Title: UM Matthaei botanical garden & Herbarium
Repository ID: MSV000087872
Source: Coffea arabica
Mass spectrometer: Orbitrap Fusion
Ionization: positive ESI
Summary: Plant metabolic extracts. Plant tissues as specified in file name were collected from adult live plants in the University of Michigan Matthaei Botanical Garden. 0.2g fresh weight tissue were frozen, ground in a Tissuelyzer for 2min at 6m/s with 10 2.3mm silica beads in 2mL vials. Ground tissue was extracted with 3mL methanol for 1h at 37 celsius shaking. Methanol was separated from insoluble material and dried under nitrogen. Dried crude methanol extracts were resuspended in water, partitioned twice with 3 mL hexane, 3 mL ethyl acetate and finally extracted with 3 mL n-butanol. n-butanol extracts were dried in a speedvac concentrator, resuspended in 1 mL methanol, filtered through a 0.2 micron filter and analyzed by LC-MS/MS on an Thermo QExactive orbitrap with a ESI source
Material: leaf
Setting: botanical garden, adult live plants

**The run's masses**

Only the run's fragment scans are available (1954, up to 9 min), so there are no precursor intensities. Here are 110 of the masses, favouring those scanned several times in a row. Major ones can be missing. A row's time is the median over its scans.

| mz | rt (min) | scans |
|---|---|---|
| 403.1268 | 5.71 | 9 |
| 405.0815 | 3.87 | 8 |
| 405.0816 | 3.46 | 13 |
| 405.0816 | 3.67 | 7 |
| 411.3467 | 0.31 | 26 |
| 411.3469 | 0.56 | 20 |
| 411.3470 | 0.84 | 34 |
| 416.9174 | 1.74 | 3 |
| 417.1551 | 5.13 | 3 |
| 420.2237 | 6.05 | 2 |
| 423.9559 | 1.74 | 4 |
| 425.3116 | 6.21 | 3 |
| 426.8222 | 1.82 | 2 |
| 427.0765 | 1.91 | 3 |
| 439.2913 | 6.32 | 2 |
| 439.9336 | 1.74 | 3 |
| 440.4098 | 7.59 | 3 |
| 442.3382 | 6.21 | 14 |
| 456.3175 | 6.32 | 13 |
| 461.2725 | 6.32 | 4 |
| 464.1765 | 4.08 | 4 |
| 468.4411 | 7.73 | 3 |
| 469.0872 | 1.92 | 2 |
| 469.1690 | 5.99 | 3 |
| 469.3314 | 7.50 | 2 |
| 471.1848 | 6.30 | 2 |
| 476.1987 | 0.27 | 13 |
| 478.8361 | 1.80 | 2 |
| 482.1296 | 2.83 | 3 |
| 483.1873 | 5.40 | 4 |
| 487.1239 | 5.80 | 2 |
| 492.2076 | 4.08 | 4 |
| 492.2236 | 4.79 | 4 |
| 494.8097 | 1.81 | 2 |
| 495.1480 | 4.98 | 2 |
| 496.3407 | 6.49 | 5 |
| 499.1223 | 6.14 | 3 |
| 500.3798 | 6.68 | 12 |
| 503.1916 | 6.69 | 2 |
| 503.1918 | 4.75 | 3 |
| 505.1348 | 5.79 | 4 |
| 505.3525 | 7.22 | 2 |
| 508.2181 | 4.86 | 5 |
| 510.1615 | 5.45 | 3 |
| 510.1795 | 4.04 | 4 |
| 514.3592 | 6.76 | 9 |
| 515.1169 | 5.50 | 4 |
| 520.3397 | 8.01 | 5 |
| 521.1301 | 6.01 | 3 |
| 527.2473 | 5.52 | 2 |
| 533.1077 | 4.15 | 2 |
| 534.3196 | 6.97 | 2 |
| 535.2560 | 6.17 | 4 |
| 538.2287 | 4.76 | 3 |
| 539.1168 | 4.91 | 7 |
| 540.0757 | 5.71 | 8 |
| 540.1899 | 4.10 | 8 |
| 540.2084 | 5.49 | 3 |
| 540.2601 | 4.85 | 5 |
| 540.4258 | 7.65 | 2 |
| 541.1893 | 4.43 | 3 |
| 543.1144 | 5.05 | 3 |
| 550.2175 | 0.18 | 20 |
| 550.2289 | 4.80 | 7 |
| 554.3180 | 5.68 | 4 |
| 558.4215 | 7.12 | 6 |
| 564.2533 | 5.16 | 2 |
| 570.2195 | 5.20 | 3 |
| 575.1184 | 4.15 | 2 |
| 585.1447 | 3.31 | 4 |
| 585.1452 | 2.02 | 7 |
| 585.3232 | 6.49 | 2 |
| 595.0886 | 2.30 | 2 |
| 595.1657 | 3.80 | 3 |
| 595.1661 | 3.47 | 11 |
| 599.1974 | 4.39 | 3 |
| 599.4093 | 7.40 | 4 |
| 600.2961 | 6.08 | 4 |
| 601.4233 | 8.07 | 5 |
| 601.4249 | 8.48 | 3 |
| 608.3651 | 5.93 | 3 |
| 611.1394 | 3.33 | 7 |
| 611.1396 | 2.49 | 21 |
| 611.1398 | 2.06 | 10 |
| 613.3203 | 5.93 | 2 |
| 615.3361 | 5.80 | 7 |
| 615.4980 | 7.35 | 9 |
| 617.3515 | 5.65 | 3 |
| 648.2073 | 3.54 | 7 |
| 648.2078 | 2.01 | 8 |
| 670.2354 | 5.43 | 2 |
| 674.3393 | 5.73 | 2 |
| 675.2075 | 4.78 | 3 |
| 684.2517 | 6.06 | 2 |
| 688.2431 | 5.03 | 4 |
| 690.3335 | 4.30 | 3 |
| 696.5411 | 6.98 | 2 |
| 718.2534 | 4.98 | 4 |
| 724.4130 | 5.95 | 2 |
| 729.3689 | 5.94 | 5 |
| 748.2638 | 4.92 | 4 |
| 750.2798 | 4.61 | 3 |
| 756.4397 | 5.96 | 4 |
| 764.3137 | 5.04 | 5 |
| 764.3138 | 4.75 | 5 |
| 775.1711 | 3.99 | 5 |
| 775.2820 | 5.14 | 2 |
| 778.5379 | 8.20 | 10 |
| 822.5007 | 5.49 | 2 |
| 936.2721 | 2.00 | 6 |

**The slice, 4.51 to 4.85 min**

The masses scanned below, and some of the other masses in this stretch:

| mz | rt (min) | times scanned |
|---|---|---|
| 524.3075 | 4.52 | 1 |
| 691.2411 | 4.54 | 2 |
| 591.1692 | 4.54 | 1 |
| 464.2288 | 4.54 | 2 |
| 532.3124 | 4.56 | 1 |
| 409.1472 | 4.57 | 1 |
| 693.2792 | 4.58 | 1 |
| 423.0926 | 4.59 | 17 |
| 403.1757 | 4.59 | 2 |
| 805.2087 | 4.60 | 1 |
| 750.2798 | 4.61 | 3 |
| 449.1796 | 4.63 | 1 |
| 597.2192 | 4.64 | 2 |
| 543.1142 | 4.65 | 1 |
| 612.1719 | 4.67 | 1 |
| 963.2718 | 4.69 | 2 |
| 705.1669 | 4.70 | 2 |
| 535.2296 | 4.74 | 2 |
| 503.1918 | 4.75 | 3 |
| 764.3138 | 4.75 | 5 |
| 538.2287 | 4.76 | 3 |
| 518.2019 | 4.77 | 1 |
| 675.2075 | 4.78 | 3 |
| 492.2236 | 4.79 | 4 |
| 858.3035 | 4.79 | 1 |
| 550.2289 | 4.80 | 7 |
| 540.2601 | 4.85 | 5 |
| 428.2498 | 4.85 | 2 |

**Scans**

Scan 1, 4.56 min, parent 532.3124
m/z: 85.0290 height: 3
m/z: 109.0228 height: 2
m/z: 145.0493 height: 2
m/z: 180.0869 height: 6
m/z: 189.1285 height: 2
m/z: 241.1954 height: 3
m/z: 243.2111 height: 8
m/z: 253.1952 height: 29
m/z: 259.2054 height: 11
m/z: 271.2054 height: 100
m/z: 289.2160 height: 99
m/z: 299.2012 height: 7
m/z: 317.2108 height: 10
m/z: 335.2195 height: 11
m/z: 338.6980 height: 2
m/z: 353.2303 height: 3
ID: [M+NH4]+ of C26H42O10; a weak lead is CC1(CCOC2OC(CO)C(O)C(O)C2O)CCC23OC2(C1)C(O)CC1C(C)(C(=O)O)CCCC13C or something close to it. Likely class: Prenol lipids.
Peak formulas, by exact mass: 180.0869 C6H14NO5+; 243.2111 C18H27+; 253.1952 C19H25+; 259.2054 C18H27O+; 271.2054 C19H27O+; 289.2160 C19H29O2+
Chance of each structure for C26H42O10 [M+NH4]+: CC1(CCOC2OC(CO)C(O)C(O)C2O)CCC23OC2(C1)C(O)CC1C(C)(C(=O)O)CCCC13C: 0.20; CC1(CCOC2OC(CO)C(O)C(O)C2O)CCC2(O)C(CC(=O)C3C(C)(C(=O)O)CCCC32C)C1: 0.07; CC12CCC3C(CC(O)C4C(C)(C(=O)O)CCCC34C)(C1)OC2COC1OC(CO)C(O)C(O)C1O: 0.06; other: 0.67

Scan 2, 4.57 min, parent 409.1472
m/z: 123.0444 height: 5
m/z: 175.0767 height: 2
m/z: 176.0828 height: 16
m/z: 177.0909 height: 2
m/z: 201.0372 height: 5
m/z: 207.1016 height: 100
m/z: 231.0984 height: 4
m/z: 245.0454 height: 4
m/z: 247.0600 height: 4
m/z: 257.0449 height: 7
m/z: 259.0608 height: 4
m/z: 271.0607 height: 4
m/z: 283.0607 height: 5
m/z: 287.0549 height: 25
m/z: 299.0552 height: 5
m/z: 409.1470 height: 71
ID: Best ion formula, uncertain: C18H26NaO9+.
Peak formulas, by exact mass: 123.0444 C7H7O2+; 176.0828 C11H12O2+•; 201.0372 C6H10NaO6+; 207.1016 C12H15O3+; 409.1470 C18H26NaO9+ precursor

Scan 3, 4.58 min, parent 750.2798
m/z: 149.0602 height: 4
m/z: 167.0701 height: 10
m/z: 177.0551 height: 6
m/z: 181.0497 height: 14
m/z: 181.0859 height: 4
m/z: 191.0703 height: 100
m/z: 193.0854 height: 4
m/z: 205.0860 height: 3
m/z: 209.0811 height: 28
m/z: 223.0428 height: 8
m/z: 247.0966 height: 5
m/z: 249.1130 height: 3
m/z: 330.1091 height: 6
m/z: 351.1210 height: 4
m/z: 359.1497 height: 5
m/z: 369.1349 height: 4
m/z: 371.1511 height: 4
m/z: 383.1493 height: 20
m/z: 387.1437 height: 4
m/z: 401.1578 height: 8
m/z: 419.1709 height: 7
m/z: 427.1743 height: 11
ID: Best ion formula, uncertain: C32H48NO19+. This scan alone may not settle the call.
Peak formulas, by exact mass: 167.0701 C9H11O3+; 177.0551 C10H9O3+; 181.0497 C9H9O4+; 191.0703 C11H11O3+; 209.0811 C11H13O4+; 247.0966 C14H15O4+; 359.1497 C20H23O6+; 383.1493 C22H23O6+; 387.1437 C21H23O7+; 419.1709 C22H27O8+

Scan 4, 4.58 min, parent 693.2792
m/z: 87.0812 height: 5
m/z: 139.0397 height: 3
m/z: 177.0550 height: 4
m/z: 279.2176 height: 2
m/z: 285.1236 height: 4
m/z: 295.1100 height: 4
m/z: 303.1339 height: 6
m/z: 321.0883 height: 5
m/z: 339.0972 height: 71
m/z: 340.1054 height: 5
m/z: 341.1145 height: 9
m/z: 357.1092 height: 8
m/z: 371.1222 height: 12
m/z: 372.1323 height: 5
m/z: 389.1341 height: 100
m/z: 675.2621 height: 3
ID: Best ion formula, uncertain: C35H41N4O11+. This scan alone may not settle the call.
Peak formulas, by exact mass: 87.0812 C5H11O+; 177.0550 C10H9O3+; 303.1339 C16H19N2O4+; 339.0972 C18H15N2O5+; 341.1145 C18H17N2O5+; 357.1092 C18H17N2O6+; 371.1222 C16H21NO9+•; 389.1341 C19H21N2O7+

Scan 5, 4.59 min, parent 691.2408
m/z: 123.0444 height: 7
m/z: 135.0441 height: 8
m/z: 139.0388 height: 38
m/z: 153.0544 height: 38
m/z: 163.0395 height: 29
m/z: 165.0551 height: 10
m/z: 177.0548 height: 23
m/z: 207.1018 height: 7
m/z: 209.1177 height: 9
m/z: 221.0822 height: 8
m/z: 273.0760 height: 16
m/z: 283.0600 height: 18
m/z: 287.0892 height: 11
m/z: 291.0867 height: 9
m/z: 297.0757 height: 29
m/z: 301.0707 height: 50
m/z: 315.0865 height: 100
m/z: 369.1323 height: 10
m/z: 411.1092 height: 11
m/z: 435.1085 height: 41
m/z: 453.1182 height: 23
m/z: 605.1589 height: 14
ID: Small ions: 153.0544 C8H9O3+, 139.0388 C7H7O3+, 123.0444 C7H7O2+.

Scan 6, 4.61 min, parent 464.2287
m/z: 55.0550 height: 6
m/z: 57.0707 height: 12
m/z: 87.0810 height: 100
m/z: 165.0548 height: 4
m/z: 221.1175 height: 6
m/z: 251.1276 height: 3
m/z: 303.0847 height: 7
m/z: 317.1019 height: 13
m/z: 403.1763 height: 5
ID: C24H34NO8+; most likely C24H30O8 as [M+NH4]+. No structure assigned.
Peak formulas, by exact mass: 55.0550 C4H7+; 57.0707 C4H9+; 87.0810 C5H11O+; 165.0548 C9H9O3+; 221.1175 C13H17O3+; 317.1019 C17H17O6+; 403.1763 C22H27O7+

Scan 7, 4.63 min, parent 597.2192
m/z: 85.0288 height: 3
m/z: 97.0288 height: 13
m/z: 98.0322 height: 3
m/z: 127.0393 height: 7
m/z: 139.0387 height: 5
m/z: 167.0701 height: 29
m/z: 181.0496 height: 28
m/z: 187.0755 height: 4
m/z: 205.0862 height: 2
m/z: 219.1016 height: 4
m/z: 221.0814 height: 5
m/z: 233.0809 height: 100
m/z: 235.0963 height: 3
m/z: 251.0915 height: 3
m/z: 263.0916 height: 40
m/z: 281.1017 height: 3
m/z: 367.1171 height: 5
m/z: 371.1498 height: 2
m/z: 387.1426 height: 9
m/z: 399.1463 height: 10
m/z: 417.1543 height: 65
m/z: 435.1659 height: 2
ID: [M+H]+ of C28H36O14; a weak lead is COc1cc(C(=O)C2COC(c3cc(OC)c(OC4OC(CO)C(O)C(O)C4O)c(OC)c3)C2CO)cc(OC)c1O or something close to it. Likely class: Lignan glycosides.
Peak formulas, by exact mass: 97.0288 C5H5O2+; 127.0393 C6H7O3+; 139.0387 C7H7O3+; 167.0701 C9H11O3+; 181.0496 C9H9O4+; 187.0755 C12H11O2+; 219.1016 C13H15O3+; 221.0814 C12H13O4+; 233.0809 C13H13O4+; 263.0916 C14H15O5+; 387.1426 C21H23O7+; 417.1543 C22H25O8+

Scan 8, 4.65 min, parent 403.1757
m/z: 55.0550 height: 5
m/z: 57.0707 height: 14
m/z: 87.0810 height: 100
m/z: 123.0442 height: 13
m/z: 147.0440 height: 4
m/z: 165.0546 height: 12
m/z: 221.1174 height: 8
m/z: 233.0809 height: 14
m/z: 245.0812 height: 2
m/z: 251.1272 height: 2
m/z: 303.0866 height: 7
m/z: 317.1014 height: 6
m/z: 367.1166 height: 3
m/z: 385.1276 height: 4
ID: Best ion formula, uncertain: C22H27O7+.
Peak formulas, by exact mass: 55.0550 C4H7+; 57.0707 C4H9+; 87.0810 C5H11O+; 123.0442 C7H7O2+; 165.0546 C9H9O3+; 221.1174 C13H17O3+; 233.0809 C13H13O4+; 303.0866 C16H15O6+; 317.1014 C17H17O6+

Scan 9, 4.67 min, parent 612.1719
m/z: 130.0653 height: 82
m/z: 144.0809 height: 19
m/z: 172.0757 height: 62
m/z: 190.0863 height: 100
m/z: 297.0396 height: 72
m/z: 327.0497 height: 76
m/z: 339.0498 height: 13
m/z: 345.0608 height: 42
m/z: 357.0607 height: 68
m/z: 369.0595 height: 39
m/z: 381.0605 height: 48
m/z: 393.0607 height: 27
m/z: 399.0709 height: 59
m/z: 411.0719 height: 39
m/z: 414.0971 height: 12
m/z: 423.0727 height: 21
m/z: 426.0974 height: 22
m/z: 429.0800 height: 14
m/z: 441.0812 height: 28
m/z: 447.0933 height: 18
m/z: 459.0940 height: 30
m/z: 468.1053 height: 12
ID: Best ion formula, uncertain: C30H30NO13+.
Peak formulas, by exact mass: 130.0653 C9H8N+; 144.0809 C10H10N+; 172.0757 C11H10NO+; 190.0863 C11H12NO2+; 297.0396 C16H9O6+; 327.0497 C17H11O7+; 339.0498 C18H11O7+; 345.0608 C17H13O8+; 357.0607 C18H13O8+; 369.0595 C19H13O8+; 381.0605 C20H13O8+; 393.0607 C21H13O8+; 399.0709 C20H15O9+; 411.0719 C21H15O9+; 414.0971 C24H16NO6+; 423.0727 C22H15O9+; 429.0800 C21H17O10+; 441.0812 C22H17O10+; 447.0933 C21H19O11+; 459.0940 C22H19O11+; 468.1053 C24H20O10+•

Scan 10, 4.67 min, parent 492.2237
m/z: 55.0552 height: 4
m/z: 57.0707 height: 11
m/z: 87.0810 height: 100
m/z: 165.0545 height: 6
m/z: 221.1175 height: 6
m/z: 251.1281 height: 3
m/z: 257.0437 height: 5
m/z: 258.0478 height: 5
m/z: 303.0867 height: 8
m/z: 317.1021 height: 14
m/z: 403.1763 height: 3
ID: Ion formula C25H34NO9+; adduct and structure open. This scan alone may not settle the call.
Peak formulas, by exact mass: 55.0552 C4H7+; 57.0707 C4H9+; 87.0810 C5H11O+; 165.0545 C9H9O3+; 221.1175 C13H17O3+; 257.0437 C14H9O5+; 303.0867 C16H15O6+; 317.1021 C17H17O6+

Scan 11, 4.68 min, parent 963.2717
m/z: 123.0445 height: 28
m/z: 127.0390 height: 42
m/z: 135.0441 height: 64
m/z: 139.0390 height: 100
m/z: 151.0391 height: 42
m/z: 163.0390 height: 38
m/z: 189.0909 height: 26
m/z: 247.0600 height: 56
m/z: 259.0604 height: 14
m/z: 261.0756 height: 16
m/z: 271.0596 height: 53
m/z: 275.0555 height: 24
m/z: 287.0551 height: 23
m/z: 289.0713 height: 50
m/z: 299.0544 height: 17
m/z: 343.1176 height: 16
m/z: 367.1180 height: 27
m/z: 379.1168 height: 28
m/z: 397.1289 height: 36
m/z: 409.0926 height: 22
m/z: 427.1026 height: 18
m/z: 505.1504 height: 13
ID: Small ions: 139.0390 C7H7O3+, 127.0390 C6H7O3+, 123.0445 C7H7O2+.

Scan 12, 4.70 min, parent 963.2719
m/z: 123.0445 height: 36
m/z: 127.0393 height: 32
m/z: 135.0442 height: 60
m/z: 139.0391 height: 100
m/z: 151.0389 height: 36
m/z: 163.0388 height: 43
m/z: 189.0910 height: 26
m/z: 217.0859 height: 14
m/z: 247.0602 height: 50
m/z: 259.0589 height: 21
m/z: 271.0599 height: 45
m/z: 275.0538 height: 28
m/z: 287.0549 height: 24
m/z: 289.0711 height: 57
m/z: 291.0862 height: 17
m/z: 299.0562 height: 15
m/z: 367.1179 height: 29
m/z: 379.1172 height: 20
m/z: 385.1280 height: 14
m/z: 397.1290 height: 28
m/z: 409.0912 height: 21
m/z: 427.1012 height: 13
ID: C44H51O24+; most likely C44H50O24 as [M+H]+. No structure assigned. This scan alone may not settle the call.
Peak formulas, by exact mass: 123.0445 C7H7O2+; 127.0393 C6H7O3+; 135.0442 C8H7O2+; 139.0391 C7H7O3+; 151.0389 C8H7O3+; 163.0388 C9H7O3+; 189.0910 C12H13O2+; 217.0859 C13H13O3+; 247.0602 C13H11O5+; 271.0599 C15H11O5+; 287.0549 C15H11O6+; 289.0711 C15H13O6+; 291.0862 C15H15O6+; 299.0562 C16H11O6+; 367.1179 C21H19O6+; 379.1172 C22H19O6+; 385.1280 C21H21O7+; 397.1290 C22H21O7+; 409.0912 C22H17O8+; 427.1012 C22H19O9+
Chance of each structure for C44H50O24 [M+H]+: COc1cc(C=CC(=O)OCC2OC(OC3C(Oc4c(-c5ccc(O)c(OC)c5)oc5cc(O)cc(O)c5c4=O)OC(COC4OC(C)C(O)C(O)C4O)C(O)C3O)C(O)C(O)C2O)ccc1O: 0.05; COc1cc(C=CC(=O)OCC2OC(OC3C(Oc4c(-c5ccc(O)c(OC)c5)oc5cc(OC6OC(C)C(O)C(O)C6O)cc(O)c5c4=O)OC(CO)C(O)C3O)C(O)C(O)C2O)ccc1O: 0.04; COc1cc(C=CC(=O)OCC2OC(Oc3cc(O)c4c(=O)c(OC5OC(COC6OC(C)C(O)C(O)C6O)C(O)C(O)C5O)c(-c5ccc(O)c(OC)c5)oc4c3)C(O)C(O)C2O)ccc1O (in silico): 0.03; other: 0.88

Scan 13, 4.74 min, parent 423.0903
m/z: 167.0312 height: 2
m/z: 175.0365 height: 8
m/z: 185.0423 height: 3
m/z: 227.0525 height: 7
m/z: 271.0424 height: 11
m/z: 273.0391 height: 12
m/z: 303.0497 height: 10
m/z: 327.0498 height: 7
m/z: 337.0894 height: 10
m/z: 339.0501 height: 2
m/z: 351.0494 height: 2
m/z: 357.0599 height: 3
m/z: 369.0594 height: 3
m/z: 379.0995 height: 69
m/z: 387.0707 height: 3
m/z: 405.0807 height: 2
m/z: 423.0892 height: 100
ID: Best ion formula, uncertain: C17H20NaO11+. This scan alone may not settle the call.
Peak formulas, by exact mass: 175.0365 C8H8NaO3+; 185.0423 C6H10NaO5+; 227.0525 C8H12NaO6+; 271.0424 C9H12NaO8+; 273.0391 C14H9O6+; 303.0497 C15H11O7+; 327.0498 C17H11O7+; 337.0894 C14H18NaO8+; 379.0995 C16H20NaO9+; 423.0892 C17H20NaO11+ precursor

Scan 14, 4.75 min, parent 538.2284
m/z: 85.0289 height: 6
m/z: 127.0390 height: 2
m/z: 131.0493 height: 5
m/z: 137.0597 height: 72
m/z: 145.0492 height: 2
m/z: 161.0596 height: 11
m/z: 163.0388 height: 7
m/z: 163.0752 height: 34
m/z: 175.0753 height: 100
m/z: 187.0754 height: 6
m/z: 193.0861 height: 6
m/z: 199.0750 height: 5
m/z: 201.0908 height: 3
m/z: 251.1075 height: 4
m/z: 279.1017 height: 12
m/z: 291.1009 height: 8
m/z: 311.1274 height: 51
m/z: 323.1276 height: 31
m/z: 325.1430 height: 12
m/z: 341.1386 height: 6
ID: [M+NH4]+ of C26H32O11; a weak lead is COc1cc(C2Oc3c(OC)cc(C=CCO)cc3C2COC2OC(CO)C(O)C(O)C2O)ccc1O or something close to it. Likely class: 2-arylbenzofuran flavonoids.
Peak formulas, by exact mass: 85.0289 C4H5O2+; 131.0493 C9H7O+; 137.0597 C8H9O2+; 161.0596 C10H9O2+; 163.0388 C9H7O3+; 163.0752 C10H11O2+; 175.0753 C11H11O2+; 187.0754 C12H11O2+; 193.0861 C11H13O3+; 199.0750 C13H11O2+; 279.1017 C18H15O3+; 291.1009 C19H15O3+; 311.1274 C19H19O4+; 325.1430 C20H21O4+; 341.1386 C20H21O5+

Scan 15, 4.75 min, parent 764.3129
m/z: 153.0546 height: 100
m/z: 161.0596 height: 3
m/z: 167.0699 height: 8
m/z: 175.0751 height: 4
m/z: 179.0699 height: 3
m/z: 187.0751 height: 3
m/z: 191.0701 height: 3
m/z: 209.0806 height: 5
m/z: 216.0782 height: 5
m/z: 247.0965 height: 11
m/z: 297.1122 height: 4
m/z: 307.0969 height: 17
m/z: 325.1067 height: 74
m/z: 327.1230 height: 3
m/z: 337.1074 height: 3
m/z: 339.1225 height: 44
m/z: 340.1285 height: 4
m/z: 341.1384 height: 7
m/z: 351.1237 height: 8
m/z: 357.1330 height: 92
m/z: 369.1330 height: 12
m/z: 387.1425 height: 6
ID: [M+NH4]+ of C37H46O16; a weak lead is COc1cc(C(O)C(CO)Oc2c(OC)cc(C3Oc4c(OC)cc(C=CCO)cc4C3COC3OC(CO)C(O)C(O)C3O)cc2OC)ccc1O or something close to it. Likely class: 2-arylbenzofuran flavonoids.
Peak formulas, by exact mass: 153.0546 C8H9O3+; 167.0699 C9H11O3+; 209.0806 C11H13O4+; 247.0965 C14H15O4+; 297.1122 C18H17O4+; 307.0969 C19H15O4+; 325.1067 C19H17O5+; 339.1225 C20H19O5+; 341.1384 C20H21O5+; 351.1237 C21H19O5+; 357.1330 C20H21O6+; 369.1330 C21H21O6+; 387.1425 C21H23O7+
Chance of each structure for C37H46O16 [M+NH4]+: COc1cc(C(O)C(CO)Oc2c(OC)cc(C3Oc4c(OC)cc(C=CCO)cc4C3COC3OC(CO)C(O)C(O)C3O)cc2OC)ccc1O: 0.13; COc1cc(C(O)C(CO)Oc2c(OC)cc(C3Oc4c(OC)cc(C=CCO)cc4C3CO)cc2OC)ccc1OC1OC(CO)C(O)C(O)C1O (in silico): 0.03; other: 0.84

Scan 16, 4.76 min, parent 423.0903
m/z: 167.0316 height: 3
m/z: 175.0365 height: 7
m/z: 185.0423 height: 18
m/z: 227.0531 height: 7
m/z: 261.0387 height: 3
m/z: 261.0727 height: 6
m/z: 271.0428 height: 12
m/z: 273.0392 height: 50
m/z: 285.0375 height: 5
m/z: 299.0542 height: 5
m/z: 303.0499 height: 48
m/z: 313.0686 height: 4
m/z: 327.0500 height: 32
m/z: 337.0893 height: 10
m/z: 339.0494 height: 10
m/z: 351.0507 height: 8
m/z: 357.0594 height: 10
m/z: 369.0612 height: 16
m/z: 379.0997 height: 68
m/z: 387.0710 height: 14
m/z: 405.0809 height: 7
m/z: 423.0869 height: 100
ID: Neutral losses: H2O to 405.0809, CO2 to 379.0997, C3H2O3 to 337.0893. Ranked ion formulas (unconfirmed): C17H20NaO11+ 0.43.

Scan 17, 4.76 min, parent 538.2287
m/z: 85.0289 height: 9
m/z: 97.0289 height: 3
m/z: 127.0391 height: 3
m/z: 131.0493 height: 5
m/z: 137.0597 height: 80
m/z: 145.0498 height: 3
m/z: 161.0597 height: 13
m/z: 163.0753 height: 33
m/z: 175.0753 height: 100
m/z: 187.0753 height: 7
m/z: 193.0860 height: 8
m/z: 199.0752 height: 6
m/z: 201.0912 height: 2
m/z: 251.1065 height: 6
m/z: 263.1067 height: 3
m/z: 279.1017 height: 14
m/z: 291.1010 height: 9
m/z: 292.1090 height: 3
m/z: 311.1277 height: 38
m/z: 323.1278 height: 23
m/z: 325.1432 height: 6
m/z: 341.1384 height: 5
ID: [M+NH4]+ of C26H32O11; a weak lead is COc1cc(C2Oc3c(OC)cc(C=CCO)cc3C2COC2OC(CO)C(O)C(O)C2O)ccc1O or something close to it. Likely class: 2-arylbenzofuran flavonoids.
Peak formulas, by exact mass: 85.0289 C4H5O2+; 131.0493 C9H7O+; 137.0597 C8H9O2+; 161.0597 C10H9O2+; 163.0753 C10H11O2+; 175.0753 C11H11O2+; 187.0753 C12H11O2+; 193.0860 C11H13O3+; 199.0752 C13H11O2+; 251.1065 C17H15O2+; 279.1017 C18H15O3+; 291.1010 C19H15O3+; 311.1277 C19H19O4+; 325.1432 C20H21O4+; 341.1384 C20H21O5+

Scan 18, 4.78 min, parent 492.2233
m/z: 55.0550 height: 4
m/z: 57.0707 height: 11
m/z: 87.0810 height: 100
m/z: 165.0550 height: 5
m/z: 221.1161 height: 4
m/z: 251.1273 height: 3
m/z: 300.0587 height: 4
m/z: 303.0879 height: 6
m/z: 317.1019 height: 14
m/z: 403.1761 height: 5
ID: C25H34NO9+; most likely C25H30O9 as [M+NH4]+. No structure assigned. This scan alone may not settle the call.
Peak formulas, by exact mass: 57.0707 C4H9+; 87.0810 C5H11O+; 165.0550 C9H9O3+; 317.1019 C17H17O6+; 403.1761 C22H27O7+
Chance of each structure for C25H30O9 [M+NH4]+: COc1cc(C(OC(C)=O)C(C)Oc2c(OC)cc(C=CC=O)cc2OC)cc(OC)c1OC (in silico): 0.15; other: 0.85

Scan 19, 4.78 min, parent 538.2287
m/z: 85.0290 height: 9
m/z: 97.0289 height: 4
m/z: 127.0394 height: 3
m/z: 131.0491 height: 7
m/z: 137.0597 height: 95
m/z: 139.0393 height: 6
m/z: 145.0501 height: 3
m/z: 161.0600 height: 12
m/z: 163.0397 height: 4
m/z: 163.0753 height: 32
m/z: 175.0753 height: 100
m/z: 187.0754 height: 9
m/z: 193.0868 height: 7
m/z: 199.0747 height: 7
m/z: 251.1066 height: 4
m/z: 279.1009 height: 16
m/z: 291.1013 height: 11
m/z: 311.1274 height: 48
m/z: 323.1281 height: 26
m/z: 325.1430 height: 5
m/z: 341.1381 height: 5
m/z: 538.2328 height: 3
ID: [M+NH4]+ of C26H32O11; a weak lead is COc1cc(C2Oc3c(OC)cc(C=CCO)cc3C2COC2OC(CO)C(O)C(O)C2O)ccc1O or something close to it. Likely class: 2-arylbenzofuran flavonoids.
Peak formulas, by exact mass: 85.0290 C4H5O2+; 131.0491 C9H7O+; 137.0597 C8H9O2+; 139.0393 C7H7O3+; 161.0600 C10H9O2+; 163.0397 C9H7O3+; 163.0753 C10H11O2+; 175.0753 C11H11O2+; 187.0754 C12H11O2+; 193.0868 C11H13O3+; 199.0747 C13H11O2+; 251.1066 C17H15O2+; 279.1009 C18H15O3+; 291.1013 C19H15O3+; 311.1274 C19H19O4+; 325.1430 C20H21O4+; 341.1381 C20H21O5+; 538.2328 C26H36NO11+ precursor

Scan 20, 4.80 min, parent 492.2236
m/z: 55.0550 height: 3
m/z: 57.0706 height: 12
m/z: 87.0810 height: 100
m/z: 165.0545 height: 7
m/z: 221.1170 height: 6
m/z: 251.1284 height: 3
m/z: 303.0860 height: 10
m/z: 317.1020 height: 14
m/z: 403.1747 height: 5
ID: Best ion formula, uncertain: C25H34NO9+. This scan alone may not settle the call.
Peak formulas, by exact mass: 57.0706 C4H9+; 87.0810 C5H11O+; 165.0545 C9H9O3+; 221.1170 C13H17O3+; 303.0860 C16H15O6+; 317.1020 C17H17O6+; 403.1747 C22H27O7+

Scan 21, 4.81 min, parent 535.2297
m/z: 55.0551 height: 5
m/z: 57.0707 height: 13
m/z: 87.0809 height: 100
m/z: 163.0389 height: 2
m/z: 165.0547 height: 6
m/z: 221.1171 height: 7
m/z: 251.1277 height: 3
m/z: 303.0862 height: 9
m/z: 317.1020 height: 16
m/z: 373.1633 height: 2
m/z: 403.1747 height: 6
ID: Small ions: 87.0809 C5H11O+. Ranked ion formulas (unconfirmed): C29H36NaO8+ 0.33.

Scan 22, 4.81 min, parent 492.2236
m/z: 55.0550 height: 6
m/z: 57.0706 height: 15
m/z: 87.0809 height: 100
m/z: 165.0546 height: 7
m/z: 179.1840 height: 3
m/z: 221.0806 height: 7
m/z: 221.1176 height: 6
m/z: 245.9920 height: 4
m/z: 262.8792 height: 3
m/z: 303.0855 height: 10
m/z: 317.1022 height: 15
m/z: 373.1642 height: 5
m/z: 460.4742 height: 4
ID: Best ion formula, uncertain: C25H34NO9+. This scan alone may not settle the call.
Peak formulas, by exact mass: 55.0550 C4H7+; 57.0706 C4H9+; 87.0809 C5H11O+; 165.0546 C9H9O3+; 221.0806 C12H13O4+; 221.1176 C13H17O3+; 303.0855 C16H15O6+; 317.1022 C17H17O6+; 373.1642 C21H25O6+

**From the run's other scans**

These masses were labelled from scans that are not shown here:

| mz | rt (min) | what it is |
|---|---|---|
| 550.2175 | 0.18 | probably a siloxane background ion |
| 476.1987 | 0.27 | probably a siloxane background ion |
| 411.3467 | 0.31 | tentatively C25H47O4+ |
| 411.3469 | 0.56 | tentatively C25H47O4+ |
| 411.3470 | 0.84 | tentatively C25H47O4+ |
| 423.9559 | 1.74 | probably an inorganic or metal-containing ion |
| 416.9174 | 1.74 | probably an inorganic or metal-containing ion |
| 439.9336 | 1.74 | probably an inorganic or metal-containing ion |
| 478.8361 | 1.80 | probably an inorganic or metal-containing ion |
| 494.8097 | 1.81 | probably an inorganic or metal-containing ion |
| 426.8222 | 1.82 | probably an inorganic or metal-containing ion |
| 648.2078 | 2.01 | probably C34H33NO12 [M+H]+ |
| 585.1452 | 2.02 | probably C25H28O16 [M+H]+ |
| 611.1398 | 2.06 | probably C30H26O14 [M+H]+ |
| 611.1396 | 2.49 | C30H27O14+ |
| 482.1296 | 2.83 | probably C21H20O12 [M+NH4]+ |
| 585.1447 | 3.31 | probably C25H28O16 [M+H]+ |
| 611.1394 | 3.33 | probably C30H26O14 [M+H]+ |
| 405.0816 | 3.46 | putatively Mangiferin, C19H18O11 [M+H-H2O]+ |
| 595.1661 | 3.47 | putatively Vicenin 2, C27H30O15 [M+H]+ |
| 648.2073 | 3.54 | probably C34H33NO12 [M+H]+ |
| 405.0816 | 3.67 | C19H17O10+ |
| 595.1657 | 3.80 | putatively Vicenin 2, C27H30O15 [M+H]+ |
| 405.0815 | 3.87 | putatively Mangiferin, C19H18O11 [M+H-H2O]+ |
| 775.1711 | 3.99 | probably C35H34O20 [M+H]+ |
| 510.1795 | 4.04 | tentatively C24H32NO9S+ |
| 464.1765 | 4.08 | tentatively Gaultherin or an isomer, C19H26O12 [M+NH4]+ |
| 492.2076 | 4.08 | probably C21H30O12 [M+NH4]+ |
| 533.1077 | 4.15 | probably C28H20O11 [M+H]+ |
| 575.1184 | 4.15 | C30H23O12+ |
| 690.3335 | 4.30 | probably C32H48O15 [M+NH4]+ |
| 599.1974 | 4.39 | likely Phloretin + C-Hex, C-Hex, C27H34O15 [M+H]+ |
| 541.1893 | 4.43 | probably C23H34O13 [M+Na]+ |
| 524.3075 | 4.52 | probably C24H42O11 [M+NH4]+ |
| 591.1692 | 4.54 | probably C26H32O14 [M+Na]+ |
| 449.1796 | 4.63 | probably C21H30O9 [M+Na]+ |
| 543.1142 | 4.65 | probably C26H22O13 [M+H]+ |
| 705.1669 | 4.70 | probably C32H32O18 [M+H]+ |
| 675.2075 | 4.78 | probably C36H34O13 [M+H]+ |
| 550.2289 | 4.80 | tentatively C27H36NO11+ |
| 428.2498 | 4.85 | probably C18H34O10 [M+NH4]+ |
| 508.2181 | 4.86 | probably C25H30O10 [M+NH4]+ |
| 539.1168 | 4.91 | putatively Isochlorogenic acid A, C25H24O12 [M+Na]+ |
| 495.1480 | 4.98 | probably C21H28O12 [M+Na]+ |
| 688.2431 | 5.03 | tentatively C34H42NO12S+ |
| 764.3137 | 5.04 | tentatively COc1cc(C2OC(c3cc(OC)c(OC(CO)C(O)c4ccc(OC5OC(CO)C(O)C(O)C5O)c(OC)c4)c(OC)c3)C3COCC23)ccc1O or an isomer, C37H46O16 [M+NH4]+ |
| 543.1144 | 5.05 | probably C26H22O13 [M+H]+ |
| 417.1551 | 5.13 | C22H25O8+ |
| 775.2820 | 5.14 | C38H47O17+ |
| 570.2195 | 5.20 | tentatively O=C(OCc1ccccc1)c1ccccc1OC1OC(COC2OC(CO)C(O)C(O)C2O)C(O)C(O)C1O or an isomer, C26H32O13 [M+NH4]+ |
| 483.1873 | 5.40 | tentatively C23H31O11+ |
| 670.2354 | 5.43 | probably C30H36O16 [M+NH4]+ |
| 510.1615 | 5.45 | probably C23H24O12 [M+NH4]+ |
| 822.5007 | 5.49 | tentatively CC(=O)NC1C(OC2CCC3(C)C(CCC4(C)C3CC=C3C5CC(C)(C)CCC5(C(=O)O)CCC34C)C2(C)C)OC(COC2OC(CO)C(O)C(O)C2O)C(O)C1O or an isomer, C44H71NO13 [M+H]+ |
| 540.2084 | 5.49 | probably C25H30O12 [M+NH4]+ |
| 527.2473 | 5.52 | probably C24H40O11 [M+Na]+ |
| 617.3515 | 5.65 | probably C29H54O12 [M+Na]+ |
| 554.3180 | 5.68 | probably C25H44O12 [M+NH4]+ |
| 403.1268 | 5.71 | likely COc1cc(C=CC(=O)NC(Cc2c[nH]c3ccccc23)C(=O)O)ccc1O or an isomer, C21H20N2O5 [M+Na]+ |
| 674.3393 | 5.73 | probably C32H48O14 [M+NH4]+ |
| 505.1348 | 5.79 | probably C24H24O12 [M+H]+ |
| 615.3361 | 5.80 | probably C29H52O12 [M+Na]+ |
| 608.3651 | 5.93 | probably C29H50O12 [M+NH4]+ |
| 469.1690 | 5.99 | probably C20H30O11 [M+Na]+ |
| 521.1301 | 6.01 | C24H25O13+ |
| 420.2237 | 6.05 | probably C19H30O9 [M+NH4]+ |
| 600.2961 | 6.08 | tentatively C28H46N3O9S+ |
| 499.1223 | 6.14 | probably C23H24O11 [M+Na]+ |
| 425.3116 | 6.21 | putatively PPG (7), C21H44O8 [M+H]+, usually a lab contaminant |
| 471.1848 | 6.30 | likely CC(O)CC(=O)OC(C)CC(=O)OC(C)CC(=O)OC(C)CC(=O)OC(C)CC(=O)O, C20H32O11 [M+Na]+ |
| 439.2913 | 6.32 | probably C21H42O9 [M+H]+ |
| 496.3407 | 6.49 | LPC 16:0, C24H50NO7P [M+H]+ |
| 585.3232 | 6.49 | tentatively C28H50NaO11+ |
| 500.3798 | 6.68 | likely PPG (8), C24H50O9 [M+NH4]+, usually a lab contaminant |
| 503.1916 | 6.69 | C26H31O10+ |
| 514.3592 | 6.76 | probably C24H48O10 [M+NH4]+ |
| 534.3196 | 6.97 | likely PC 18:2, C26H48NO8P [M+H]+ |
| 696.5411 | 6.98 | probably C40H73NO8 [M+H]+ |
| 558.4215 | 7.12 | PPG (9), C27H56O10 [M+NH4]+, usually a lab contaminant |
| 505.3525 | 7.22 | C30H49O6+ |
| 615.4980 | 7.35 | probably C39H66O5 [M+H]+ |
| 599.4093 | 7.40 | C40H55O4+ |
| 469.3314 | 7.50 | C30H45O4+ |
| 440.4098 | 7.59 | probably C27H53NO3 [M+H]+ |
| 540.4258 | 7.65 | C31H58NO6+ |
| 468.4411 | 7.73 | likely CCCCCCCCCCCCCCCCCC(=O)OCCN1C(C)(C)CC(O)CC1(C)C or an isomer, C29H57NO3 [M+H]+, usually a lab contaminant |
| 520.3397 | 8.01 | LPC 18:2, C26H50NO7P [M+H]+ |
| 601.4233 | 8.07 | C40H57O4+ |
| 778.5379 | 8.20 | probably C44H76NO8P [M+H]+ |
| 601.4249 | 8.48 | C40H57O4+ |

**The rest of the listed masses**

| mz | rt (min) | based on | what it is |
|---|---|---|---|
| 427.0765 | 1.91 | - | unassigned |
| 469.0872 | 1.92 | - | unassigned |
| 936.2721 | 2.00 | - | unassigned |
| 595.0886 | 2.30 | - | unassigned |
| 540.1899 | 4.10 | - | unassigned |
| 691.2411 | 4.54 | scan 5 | unassigned |
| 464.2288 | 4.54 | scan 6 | probably C24H30O8 [M+NH4]+ |
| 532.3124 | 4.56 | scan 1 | tentatively CC1(CCOC2OC(CO)C(O)C(O)C2O)CCC23OC2(C1)C(O)CC1C(C)(C(=O)O)CCCC13C or an isomer, C26H42O10 [M+NH4]+ |
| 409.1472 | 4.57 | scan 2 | tentatively C18H26NaO9+ |
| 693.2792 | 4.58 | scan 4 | tentatively C35H41N4O11+ |
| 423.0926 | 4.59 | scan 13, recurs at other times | tentatively C17H20NaO11+ (perhaps background, or a peak's tail) |
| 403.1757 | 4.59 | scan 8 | tentatively C22H27O7+ |
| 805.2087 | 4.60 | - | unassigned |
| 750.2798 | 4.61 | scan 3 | tentatively C32H48NO19+ |
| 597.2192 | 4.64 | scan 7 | tentatively COc1cc(C(=O)C2COC(c3cc(OC)c(OC4OC(CO)C(O)C(O)C4O)c(OC)c3)C2CO)cc(OC)c1O or an isomer, C28H36O14 [M+H]+ |
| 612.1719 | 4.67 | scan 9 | tentatively C30H30NO13+ |
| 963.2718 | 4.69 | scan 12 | probably C44H50O24 [M+H]+ |
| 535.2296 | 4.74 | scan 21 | unassigned |
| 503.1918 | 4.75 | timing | probably [M+H-H2O]+ of the molecule that gives 538.2287 (C26H32O11) |
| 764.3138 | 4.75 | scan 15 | tentatively COc1cc(C(O)C(CO)Oc2c(OC)cc(C3Oc4c(OC)cc(C=CCO)cc4C3COC3OC(CO)C(O)C(O)C3O)cc2OC)ccc1O or an isomer, C37H46O16 [M+NH4]+ |
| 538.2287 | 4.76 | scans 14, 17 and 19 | tentatively COc1cc(C2Oc3c(OC)cc(C=CCO)cc3C2COC2OC(CO)C(O)C(O)C2O)ccc1O or an isomer, C26H32O11 [M+NH4]+ |
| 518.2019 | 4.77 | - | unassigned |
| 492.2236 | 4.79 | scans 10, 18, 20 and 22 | probably C25H30O9 [M+NH4]+ |
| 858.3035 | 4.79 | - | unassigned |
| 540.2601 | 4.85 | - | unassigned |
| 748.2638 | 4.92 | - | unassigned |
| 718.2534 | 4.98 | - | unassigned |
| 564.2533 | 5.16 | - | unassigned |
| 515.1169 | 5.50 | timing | probably [M+Na]+ of the molecule that gives 510.1615 (C23H24O12) |
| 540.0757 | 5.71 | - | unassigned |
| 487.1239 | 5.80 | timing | probably [M+H-H2O]+ of the molecule that gives 505.1348 (C24H24O12) |
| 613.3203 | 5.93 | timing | probably [M+Na]+ of the molecule that gives 608.3651 (C29H50O12) |
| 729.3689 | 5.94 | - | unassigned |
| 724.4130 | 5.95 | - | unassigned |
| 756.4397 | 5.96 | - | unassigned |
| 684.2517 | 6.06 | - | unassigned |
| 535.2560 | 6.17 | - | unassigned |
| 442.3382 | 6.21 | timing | probably [M+NH4]+ of the molecule that gives 425.3116 (putatively PPG (7)), usually a lab contaminant |
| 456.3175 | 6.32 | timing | probably [M+NH4]+ of the molecule that gives 439.2913 (C21H42O9) |
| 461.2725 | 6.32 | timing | probably [M+Na]+ of the molecule that gives 439.2913 (C21H42O9) |

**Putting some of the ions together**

- At 4.76 min, 2 masses probably come from one molecule, tentatively COc1cc(C2Oc3c(OC)cc(C=CCO)cc3C2COC2OC(CO)C(O)C(O)C2O)ccc1O or an isomer (C26H32O11): 538.2287 [M+NH4]+ and 503.1918 [M+H-H2O]+.
- At 5.45 min, 2 masses probably come from one molecule, C23H24O12: 510.1615 [M+NH4]+ and 515.1169 [M+Na]+.
- At 5.79 min, 2 masses probably come from one molecule, C24H24O12: 505.1348 [M+H]+ and 487.1239 [M+H-H2O]+.
- At 5.93 min, 2 masses probably come from one molecule, C29H50O12: 608.3651 [M+NH4]+ and 613.3203 [M+Na]+.
- At 6.21 min, 2 masses probably come from one molecule, putatively PPG (7) (C21H44O8), usually a lab contaminant: 425.3116 [M+H]+ and 442.3382 [M+NH4]+.
- At 6.32 min, 3 masses probably come from one molecule, C21H42O9: 439.2913 [M+H]+, 461.2725 [M+Na]+ and 456.3175 [M+NH4]+.